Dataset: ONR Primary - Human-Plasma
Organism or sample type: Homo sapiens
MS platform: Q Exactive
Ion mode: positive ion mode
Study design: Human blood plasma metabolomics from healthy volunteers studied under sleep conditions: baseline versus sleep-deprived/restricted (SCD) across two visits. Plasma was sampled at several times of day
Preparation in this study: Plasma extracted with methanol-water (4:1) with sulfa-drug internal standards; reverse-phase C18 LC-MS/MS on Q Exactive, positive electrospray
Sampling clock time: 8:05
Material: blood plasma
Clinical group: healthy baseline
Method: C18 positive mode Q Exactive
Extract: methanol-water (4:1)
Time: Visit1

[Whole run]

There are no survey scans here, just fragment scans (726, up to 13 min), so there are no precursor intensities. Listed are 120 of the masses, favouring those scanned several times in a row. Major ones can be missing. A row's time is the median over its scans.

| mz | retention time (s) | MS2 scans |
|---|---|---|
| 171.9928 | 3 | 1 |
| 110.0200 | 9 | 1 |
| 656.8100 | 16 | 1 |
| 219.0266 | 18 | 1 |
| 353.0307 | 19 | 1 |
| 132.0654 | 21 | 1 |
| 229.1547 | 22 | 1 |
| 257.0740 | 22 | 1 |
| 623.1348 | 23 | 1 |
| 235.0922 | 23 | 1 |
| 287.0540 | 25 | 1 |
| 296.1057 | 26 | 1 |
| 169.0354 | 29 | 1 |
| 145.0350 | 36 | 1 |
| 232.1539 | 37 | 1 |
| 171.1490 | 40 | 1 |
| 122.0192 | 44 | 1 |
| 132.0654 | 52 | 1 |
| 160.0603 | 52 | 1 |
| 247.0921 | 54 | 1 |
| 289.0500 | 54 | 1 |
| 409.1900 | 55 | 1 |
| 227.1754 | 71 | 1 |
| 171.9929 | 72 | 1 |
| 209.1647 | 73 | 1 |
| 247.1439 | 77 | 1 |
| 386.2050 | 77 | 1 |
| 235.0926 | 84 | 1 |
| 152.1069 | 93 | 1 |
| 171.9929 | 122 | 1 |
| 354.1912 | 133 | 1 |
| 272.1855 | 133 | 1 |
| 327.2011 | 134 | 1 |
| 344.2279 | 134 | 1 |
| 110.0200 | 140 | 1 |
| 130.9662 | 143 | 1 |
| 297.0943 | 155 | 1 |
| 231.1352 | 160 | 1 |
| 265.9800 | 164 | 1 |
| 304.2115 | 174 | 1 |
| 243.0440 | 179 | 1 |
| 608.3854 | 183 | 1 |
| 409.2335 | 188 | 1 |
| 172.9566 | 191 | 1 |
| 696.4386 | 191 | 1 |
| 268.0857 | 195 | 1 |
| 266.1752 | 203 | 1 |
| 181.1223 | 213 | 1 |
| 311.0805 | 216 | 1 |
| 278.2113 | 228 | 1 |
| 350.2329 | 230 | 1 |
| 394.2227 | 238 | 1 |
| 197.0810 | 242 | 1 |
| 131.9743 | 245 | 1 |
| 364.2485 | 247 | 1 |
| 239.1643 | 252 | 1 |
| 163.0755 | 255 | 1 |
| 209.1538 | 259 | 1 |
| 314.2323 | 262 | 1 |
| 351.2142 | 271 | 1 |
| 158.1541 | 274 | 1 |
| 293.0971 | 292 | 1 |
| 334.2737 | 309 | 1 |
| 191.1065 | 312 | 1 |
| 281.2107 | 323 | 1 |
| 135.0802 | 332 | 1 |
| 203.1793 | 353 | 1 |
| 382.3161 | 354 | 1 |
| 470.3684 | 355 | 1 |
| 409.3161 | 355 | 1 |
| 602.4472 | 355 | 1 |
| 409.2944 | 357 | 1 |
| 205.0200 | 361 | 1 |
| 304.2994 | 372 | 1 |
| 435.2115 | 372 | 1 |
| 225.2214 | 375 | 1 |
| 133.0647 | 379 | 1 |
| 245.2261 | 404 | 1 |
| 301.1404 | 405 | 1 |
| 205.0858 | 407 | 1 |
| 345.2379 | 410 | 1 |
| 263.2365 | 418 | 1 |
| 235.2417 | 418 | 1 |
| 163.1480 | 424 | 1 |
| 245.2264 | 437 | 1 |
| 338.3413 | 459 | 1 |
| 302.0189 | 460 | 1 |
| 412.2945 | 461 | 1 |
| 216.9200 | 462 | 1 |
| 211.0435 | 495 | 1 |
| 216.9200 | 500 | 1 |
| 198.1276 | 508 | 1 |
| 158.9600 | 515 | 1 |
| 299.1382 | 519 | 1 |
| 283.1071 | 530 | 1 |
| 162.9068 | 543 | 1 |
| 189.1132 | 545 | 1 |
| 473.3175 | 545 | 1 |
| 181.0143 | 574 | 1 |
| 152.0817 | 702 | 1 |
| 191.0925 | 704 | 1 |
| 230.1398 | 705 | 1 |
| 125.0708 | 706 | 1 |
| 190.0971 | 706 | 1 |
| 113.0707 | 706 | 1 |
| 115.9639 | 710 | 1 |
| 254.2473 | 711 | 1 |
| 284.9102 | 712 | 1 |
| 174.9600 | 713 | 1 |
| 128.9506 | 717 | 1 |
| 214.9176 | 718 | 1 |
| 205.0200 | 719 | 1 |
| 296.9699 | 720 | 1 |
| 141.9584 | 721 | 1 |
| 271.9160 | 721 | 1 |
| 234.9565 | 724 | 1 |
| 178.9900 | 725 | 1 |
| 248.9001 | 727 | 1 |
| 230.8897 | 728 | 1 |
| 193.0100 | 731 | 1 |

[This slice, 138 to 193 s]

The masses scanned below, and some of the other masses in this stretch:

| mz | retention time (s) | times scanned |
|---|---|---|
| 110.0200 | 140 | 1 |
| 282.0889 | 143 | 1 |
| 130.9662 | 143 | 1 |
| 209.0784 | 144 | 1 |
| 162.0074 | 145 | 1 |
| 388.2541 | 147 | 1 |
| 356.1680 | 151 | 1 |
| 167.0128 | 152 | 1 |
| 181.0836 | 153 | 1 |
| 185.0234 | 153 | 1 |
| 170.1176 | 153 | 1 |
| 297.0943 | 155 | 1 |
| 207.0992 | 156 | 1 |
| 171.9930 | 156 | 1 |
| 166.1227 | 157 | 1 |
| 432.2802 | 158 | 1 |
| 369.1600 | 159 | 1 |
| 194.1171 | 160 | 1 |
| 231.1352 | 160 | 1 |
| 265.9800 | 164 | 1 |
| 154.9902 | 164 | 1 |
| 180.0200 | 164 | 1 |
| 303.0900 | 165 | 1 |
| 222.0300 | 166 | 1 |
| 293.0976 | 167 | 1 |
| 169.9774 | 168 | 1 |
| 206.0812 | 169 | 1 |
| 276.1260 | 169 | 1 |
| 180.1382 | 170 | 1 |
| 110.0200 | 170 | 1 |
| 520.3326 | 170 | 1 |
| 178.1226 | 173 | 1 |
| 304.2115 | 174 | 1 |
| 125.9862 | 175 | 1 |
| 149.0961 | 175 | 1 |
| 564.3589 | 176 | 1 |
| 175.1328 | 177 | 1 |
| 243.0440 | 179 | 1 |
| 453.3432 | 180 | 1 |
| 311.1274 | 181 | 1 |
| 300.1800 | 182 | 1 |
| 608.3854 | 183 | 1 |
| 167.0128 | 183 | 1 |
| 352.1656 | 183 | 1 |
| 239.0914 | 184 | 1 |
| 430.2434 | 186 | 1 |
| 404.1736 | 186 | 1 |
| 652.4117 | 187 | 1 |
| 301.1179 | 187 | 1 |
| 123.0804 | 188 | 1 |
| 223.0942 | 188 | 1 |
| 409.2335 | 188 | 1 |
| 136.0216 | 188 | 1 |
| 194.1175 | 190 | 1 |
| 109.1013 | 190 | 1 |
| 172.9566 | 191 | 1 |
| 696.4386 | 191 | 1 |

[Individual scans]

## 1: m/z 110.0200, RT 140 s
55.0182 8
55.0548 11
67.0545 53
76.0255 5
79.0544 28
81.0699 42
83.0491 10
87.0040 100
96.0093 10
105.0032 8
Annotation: Reads as inorganic or metal-containing ion. A better scan would help confirm this. Confidence 0.90.

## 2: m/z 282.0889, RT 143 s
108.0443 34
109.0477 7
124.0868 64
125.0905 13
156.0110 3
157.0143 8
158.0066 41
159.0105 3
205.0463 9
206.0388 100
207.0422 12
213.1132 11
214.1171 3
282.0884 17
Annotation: Fragments with one fitting formula: 124.0868 C6H10N3+, 108.0443 C6H6NO+. Formula: undetermined. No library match.

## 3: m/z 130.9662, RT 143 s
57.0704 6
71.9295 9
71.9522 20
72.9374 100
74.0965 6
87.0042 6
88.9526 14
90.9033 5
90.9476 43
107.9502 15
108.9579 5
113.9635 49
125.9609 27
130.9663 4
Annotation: Reads as inorganic or metal-containing ion. Confidence 0.80.

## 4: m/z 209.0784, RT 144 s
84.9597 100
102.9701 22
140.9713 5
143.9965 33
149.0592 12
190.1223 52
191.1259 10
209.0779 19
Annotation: Best ion formula, uncertain: C9H14NaO4+. Another ion of the same compound would help confirm this. Much of the strong signal is not assigned to this ion.

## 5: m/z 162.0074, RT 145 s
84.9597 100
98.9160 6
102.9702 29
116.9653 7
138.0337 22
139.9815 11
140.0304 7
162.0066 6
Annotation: Reads as inorganic or metal-containing ion. Confidence 0.80.

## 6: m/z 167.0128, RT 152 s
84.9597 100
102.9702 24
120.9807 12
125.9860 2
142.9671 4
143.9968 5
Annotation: Reads as inorganic or metal-containing ion. Confidence 0.80.

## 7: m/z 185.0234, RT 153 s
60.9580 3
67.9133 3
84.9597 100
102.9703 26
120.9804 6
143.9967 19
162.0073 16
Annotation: Likely calcium adduct ion: CaC5H9N2O3+. Confidence 0.93.

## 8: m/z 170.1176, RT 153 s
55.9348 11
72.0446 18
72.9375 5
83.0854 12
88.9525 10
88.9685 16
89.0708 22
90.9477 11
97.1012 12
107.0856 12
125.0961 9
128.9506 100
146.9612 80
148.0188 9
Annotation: Composition C9H16NO2+; not identified further. Much of the strong signal is not assigned to this ion.

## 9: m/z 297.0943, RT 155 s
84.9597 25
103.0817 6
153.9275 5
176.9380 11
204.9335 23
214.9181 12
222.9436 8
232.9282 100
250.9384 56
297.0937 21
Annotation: Reads as inorganic or metal-containing ion. Confidence 0.80.

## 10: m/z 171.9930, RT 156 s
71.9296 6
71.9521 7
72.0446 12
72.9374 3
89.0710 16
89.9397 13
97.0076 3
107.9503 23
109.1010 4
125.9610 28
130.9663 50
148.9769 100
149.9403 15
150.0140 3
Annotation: Reads as inorganic or metal-containing ion. Confidence 0.80.

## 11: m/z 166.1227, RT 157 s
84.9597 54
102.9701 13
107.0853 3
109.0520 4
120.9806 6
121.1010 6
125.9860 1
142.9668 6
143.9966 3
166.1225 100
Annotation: Best ion formula, uncertain: C10H16NO+.

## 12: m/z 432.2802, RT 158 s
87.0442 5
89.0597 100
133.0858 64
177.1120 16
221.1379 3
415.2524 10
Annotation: Likely Nonaethylene glycol, OCCOCCOCCOCCOCCOCCOCCOCCOCCO (C18H38O10, [M+NH4]+). Confidence 0.88. Likely class: Organooxygen compounds.
Chance of each structure for C18H38O10 [M+NH4]+:
  Nonaethylene glycol, OCCOCCOCCOCCOCCOCCOCCOCCOCCO 0.88
  other 0.12
Peaks:
  m/z 87.0442 C4H7O2+
  m/z 89.0597 C4H9O2+
  m/z 133.0858 C6H13O3+
  m/z 177.1120 C8H17O4+
  m/z 415.2524 C18H39O10+ loss of NH3

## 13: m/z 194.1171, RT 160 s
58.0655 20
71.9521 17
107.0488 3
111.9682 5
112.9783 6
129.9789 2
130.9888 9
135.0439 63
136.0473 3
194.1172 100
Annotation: C11H16NO2+; most likely C11H16NO2 as [M]+. No structure assigned. Confidence 0.81.
Chance of each structure for C11H16NO2 [M]+:
  (4-carboxyphenyl)methyl-trimethylazanium, C[N+](C)(C)Cc1ccc(C(=O)O)cc1 0.48
  (3-carboxyphenyl)methyl-trimethylazanium, C[N+](C)(C)Cc1cccc(C(=O)O)c1 0.03
  other 0.49
Peaks:
  m/z 58.0655 C3H8N+
  m/z 107.0488 C7H7O+ loss of C4H9NO
  m/z 135.0439 C8H7O2+ loss of C3H9N
  m/z 194.1172 C11H16NO2+ precursor

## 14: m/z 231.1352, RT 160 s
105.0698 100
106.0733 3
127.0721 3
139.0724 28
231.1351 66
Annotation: Tentatively 2-N-[(2-methylphenyl)methyl]-1,3,5-triazine-2,4,6-triamine, Cc1ccccc1CNc1nc(N)nc(N)n1 (C11H14N6, [M+H]+). Confidence 0.51. Likely class: Benzene and substituted derivatives.
Chance of each structure for C11H14N6 [M+H]+:
  2-N-[(2-methylphenyl)methyl]-1,3,5-triazine-2,4,6-triamine, Cc1ccccc1CNc1nc(N)nc(N)n1 0.51
  2-N-[(4-methylphenyl)methyl]-1,3,5-triazine-2,4,6-triamine, Cc1ccc(CNc2nc(N)nc(N)n2)cc1 0.04
  other 0.45

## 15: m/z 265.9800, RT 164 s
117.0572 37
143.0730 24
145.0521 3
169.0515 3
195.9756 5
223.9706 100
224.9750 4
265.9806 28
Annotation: C11H9BrNO2+; most likely C11H8BrNO2 as [M+H]+. No structure assigned. Confidence 0.73.
Peaks:
  m/z 117.0572 C8H7N+•
  m/z 143.0730 C10H9N+•
  m/z 195.9756 C8H7BrN+ loss of C3H2O2
  m/z 223.9706 C9H7BrNO+ loss of C2H2O
  m/z 265.9806 C11H9BrNO2+ precursor

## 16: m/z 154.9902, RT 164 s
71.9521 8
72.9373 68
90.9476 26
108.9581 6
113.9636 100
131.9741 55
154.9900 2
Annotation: Reads as inorganic or metal-containing ion. Confidence 0.80.

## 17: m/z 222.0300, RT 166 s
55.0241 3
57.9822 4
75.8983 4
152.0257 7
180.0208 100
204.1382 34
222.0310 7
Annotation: C11H9ClNO2+; most likely C11H8ClNO2 as [M+H]+. No structure assigned. Confidence 0.84.
Peaks:
  m/z 152.0257 C8H7ClN+ loss of C3H2O2
  m/z 180.0208 C9H7ClNO+ loss of C2H2O
  m/z 222.0310 C11H9ClNO2+ precursor

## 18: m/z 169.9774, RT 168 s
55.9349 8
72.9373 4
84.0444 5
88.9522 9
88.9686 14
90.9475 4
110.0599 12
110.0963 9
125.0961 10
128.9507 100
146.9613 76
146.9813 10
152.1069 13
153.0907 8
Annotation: Reads as inorganic or metal-containing ion. Confidence 0.80.

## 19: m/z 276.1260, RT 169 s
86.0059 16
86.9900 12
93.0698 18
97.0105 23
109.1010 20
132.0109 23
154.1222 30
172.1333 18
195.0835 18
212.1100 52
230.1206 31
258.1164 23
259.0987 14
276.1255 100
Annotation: Tentatively 2-(7-carboxyheptyl)-1,3-thiazolidine-4-carboxylic acid, O=C(O)CCCCCCCC1NC(C(=O)O)CS1 (C12H21NO4S, [M+H]+). Confidence 0.53. Likely class: Carboxylic acids and derivatives.
Chance of each structure for C12H21NO4S [M+H]+:
  2-(7-carboxyheptyl)-1,3-thiazolidine-4-carboxylic acid, O=C(O)CCCCCCCC1NC(C(=O)O)CS1 0.53
  other 0.47
Peaks:
  m/z 86.0059 C3H4NS+
  m/z 86.9900 C3H3OS+
  m/z 93.0698 C7H9+
  m/z 97.0105 C5H5S+
  m/z 109.1010 C8H13+
  m/z 132.0109 C4H6NO2S+
  m/z 154.1222 C9H16NO+
  m/z 172.1333 C9H18NO2+
  m/z 195.0835 C11H15OS+
  m/z 212.1100 C11H18NOS+ loss of CH2O2 + H2O
  m/z 230.1206 C11H20NO2S+ loss of CH2O2
  m/z 258.1164 C12H20NO3S+ loss of H2O
  m/z 259.0987 C12H19O4S+ loss of NH3
  m/z 276.1255 C12H22NO4S+ precursor

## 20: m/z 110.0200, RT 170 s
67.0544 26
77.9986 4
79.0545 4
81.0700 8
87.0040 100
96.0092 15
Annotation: Formula: undetermined. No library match.

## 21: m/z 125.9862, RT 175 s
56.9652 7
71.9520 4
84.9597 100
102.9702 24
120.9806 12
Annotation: Likely calcium adduct ion: CaC3H4NO2+. Confidence 0.65.

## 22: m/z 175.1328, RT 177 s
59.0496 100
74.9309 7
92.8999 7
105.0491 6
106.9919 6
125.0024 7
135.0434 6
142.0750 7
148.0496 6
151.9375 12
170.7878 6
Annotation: C9H19O3+; most likely C9H18O3 as [M+H]+. No structure assigned. A better scan would help confirm this. Confidence 0.93.
Chance of each structure for C9H18O3 [M+H]+:
  2,4,6-Triethyl-1,3,5-trioxane, CCC1OC(CC)OC(CC)O1 0.44
  other 0.56
Peaks:
  m/z 59.0496 C3H7O+

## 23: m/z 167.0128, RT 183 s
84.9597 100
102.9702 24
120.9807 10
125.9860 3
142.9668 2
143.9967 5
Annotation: Reads as inorganic or metal-containing ion. Confidence 0.80.

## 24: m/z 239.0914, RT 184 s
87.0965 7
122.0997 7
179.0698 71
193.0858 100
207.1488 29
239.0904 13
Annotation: C12H15O5+; most likely C12H14O5 as [M+H]+. No structure assigned. Confidence 0.89.
Chance of each structure for C12H14O5 [M+H]+:
  3-(4-methoxyphenyl)pentanedioic acid, COc1ccc(C(CC(=O)O)CC(=O)O)cc1 0.36
  COc1cc(CCC(=O)O)cc2c1OCCO2 0.11
  2,2,3-triacetylcyclohexane-1,4-dione, CC(=O)C1C(=O)CCC(=O)C1(C(C)=O)C(C)=O 0.08
  COc1cc2c(cc1CCC(=O)O)OCCO2 0.05
  other 0.40
Peaks:
  m/z 179.0698 C10H11O3+ loss of C2H4O2
  m/z 193.0858 C11H13O3+ loss of CH2O2
  m/z 239.0904 C12H15O5+ precursor

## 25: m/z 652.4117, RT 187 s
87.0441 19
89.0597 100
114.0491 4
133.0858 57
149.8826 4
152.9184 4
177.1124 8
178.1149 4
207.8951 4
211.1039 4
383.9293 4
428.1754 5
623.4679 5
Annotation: Likely HO-PEG14-OH, OCCOCCOCCOCCOCCOCCOCCOCCOCCOCCOCCOCCOCCOCCO (C28H58O15, [M+NH4]+). Confidence 0.84. Likely class: Organooxygen compounds.
Chance of each structure for C28H58O15 [M+NH4]+:
  HO-PEG14-OH, OCCOCCOCCOCCOCCOCCOCCOCCOCCOCCOCCOCCOCCOCCO 0.84
  other 0.16
Peaks:
  m/z 87.0441 C4H7O2+
  m/z 89.0597 C4H9O2+
  m/z 133.0858 C6H13O3+
  m/z 177.1124 C8H17O4+

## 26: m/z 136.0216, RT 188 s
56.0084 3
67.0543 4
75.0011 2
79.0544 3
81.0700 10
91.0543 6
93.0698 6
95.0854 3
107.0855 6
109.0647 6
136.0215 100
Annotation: Formula: undetermined. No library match.

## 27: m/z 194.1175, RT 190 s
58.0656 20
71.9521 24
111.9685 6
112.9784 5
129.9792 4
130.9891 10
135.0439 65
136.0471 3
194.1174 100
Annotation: C11H16NO2+; most likely C11H16NO2 as [M]+. No structure assigned. Confidence 0.81.
Chance of each structure for C11H16NO2 [M]+:
  (4-carboxyphenyl)methyl-trimethylazanium, C[N+](C)(C)Cc1ccc(C(=O)O)cc1 0.48
  (3-carboxyphenyl)methyl-trimethylazanium, C[N+](C)(C)Cc1cccc(C(=O)O)c1 0.03
  other 0.49
Peaks:
  m/z 58.0656 C3H8N+
  m/z 135.0439 C8H7O2+ loss of C3H9N
  m/z 194.1174 C11H16NO2+ precursor

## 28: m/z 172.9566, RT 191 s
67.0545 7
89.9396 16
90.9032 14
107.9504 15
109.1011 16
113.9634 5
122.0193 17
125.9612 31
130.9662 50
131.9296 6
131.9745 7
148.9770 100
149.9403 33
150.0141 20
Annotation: Reads as inorganic or metal-containing ion. Confidence 0.80.

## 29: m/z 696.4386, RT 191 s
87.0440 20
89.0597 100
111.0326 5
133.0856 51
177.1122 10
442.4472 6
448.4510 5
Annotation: Likely HO-PEG15-OH, OCCOCCOCCOCCOCCOCCOCCOCCOCCOCCOCCOCCOCCOCCOCCO (C30H62O16, [M+NH4]+). Confidence 0.89. Likely class: Organooxygen compounds.
Chance of each structure for C30H62O16 [M+NH4]+:
  HO-PEG15-OH, OCCOCCOCCOCCOCCOCCOCCOCCOCCOCCOCCOCCOCCOCCOCCO 0.89
  other 0.11
Peaks:
  m/z 87.0440 C4H7O2+
  m/z 89.0597 C4H9O2+
  m/z 133.0856 C6H13O3+
  m/z 177.1122 C8H17O4+

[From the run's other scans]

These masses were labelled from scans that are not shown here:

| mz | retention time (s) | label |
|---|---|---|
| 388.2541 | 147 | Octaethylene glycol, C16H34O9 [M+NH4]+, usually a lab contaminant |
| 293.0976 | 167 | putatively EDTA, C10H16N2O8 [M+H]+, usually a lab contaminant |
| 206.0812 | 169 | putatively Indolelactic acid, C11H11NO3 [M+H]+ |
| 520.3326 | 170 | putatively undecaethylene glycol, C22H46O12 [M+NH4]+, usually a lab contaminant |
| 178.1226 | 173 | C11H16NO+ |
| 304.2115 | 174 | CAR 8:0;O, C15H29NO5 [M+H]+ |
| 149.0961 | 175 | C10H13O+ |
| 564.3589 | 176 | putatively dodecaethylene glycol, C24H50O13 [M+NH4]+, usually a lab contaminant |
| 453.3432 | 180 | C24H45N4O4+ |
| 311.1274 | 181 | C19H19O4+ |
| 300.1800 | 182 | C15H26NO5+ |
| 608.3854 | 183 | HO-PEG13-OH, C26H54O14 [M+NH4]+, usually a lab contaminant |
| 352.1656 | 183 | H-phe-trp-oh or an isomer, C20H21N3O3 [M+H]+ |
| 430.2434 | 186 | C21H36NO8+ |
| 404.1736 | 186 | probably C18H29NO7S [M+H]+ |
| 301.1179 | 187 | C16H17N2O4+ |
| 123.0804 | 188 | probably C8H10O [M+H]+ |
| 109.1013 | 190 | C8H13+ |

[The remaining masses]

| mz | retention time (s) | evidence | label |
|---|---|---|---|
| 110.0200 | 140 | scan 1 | probably an inorganic or metal-containing ion |
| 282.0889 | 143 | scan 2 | no label |
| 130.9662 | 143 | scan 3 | probably an inorganic or metal-containing ion |
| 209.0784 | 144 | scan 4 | tentatively C9H14NaO4+ (the spectrum may be mixed) |
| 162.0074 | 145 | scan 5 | probably an inorganic or metal-containing ion |
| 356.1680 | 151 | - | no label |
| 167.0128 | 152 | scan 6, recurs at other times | probably an inorganic or metal-containing ion (perhaps background, or a peak's tail) |
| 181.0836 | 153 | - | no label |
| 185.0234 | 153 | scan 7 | probably a calcium adduct ion |
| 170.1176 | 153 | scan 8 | probably C9H16NO2+ (the spectrum may be mixed) |
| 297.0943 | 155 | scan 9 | probably an inorganic or metal-containing ion |
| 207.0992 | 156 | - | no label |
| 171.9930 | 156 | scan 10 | probably an inorganic or metal-containing ion |
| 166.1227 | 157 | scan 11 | tentatively C10H16NO+ |
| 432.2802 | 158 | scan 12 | likely Nonaethylene glycol, C18H38O10 [M+NH4]+, usually a lab contaminant |
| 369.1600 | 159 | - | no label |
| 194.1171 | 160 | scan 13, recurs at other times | probably C11H16NO2 [M]+ (perhaps background, or a peak's tail) |
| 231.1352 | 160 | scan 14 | tentatively 2-N-[(2-methylphenyl)methyl]-1,3,5-triazine-2,4,6-triamine, C11H14N6 [M+H]+ |
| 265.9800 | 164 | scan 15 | probably C11H8BrNO2 [M+H]+ |
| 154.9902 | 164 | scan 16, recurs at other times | probably an inorganic or metal-containing ion (perhaps background, or a peak's tail) |
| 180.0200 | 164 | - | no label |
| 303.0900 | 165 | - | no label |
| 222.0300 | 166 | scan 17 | probably C11H8ClNO2 [M+H]+ |
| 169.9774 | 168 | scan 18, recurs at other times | probably an inorganic or metal-containing ion (perhaps background, or a peak's tail) |
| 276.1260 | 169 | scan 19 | tentatively 2-(7-carboxyheptyl)-1,3-thiazolidine-4-carboxylic acid, C12H21NO4S [M+H]+ |
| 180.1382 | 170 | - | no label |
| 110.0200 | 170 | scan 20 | no label |
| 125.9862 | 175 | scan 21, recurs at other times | probably a calcium adduct ion (perhaps background, or a peak's tail) |
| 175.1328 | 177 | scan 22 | probably C9H18O3 [M+H]+ |
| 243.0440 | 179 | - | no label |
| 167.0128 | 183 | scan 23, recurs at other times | probably an inorganic or metal-containing ion (perhaps background, or a peak's tail) |
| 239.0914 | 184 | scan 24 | probably C12H14O5 [M+H]+ |
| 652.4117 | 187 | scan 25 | likely HO-PEG14-OH, C28H58O15 [M+NH4]+, usually a lab contaminant |
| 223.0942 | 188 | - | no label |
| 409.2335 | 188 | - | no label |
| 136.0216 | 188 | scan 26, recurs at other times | no label (perhaps background, or a peak's tail) |
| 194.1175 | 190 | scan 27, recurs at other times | probably C11H16NO2 [M]+ (perhaps background, or a peak's tail) |
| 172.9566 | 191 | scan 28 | probably an inorganic or metal-containing ion |
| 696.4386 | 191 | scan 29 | likely HO-PEG15-OH, C30H62O16 [M+NH4]+, usually a lab contaminant |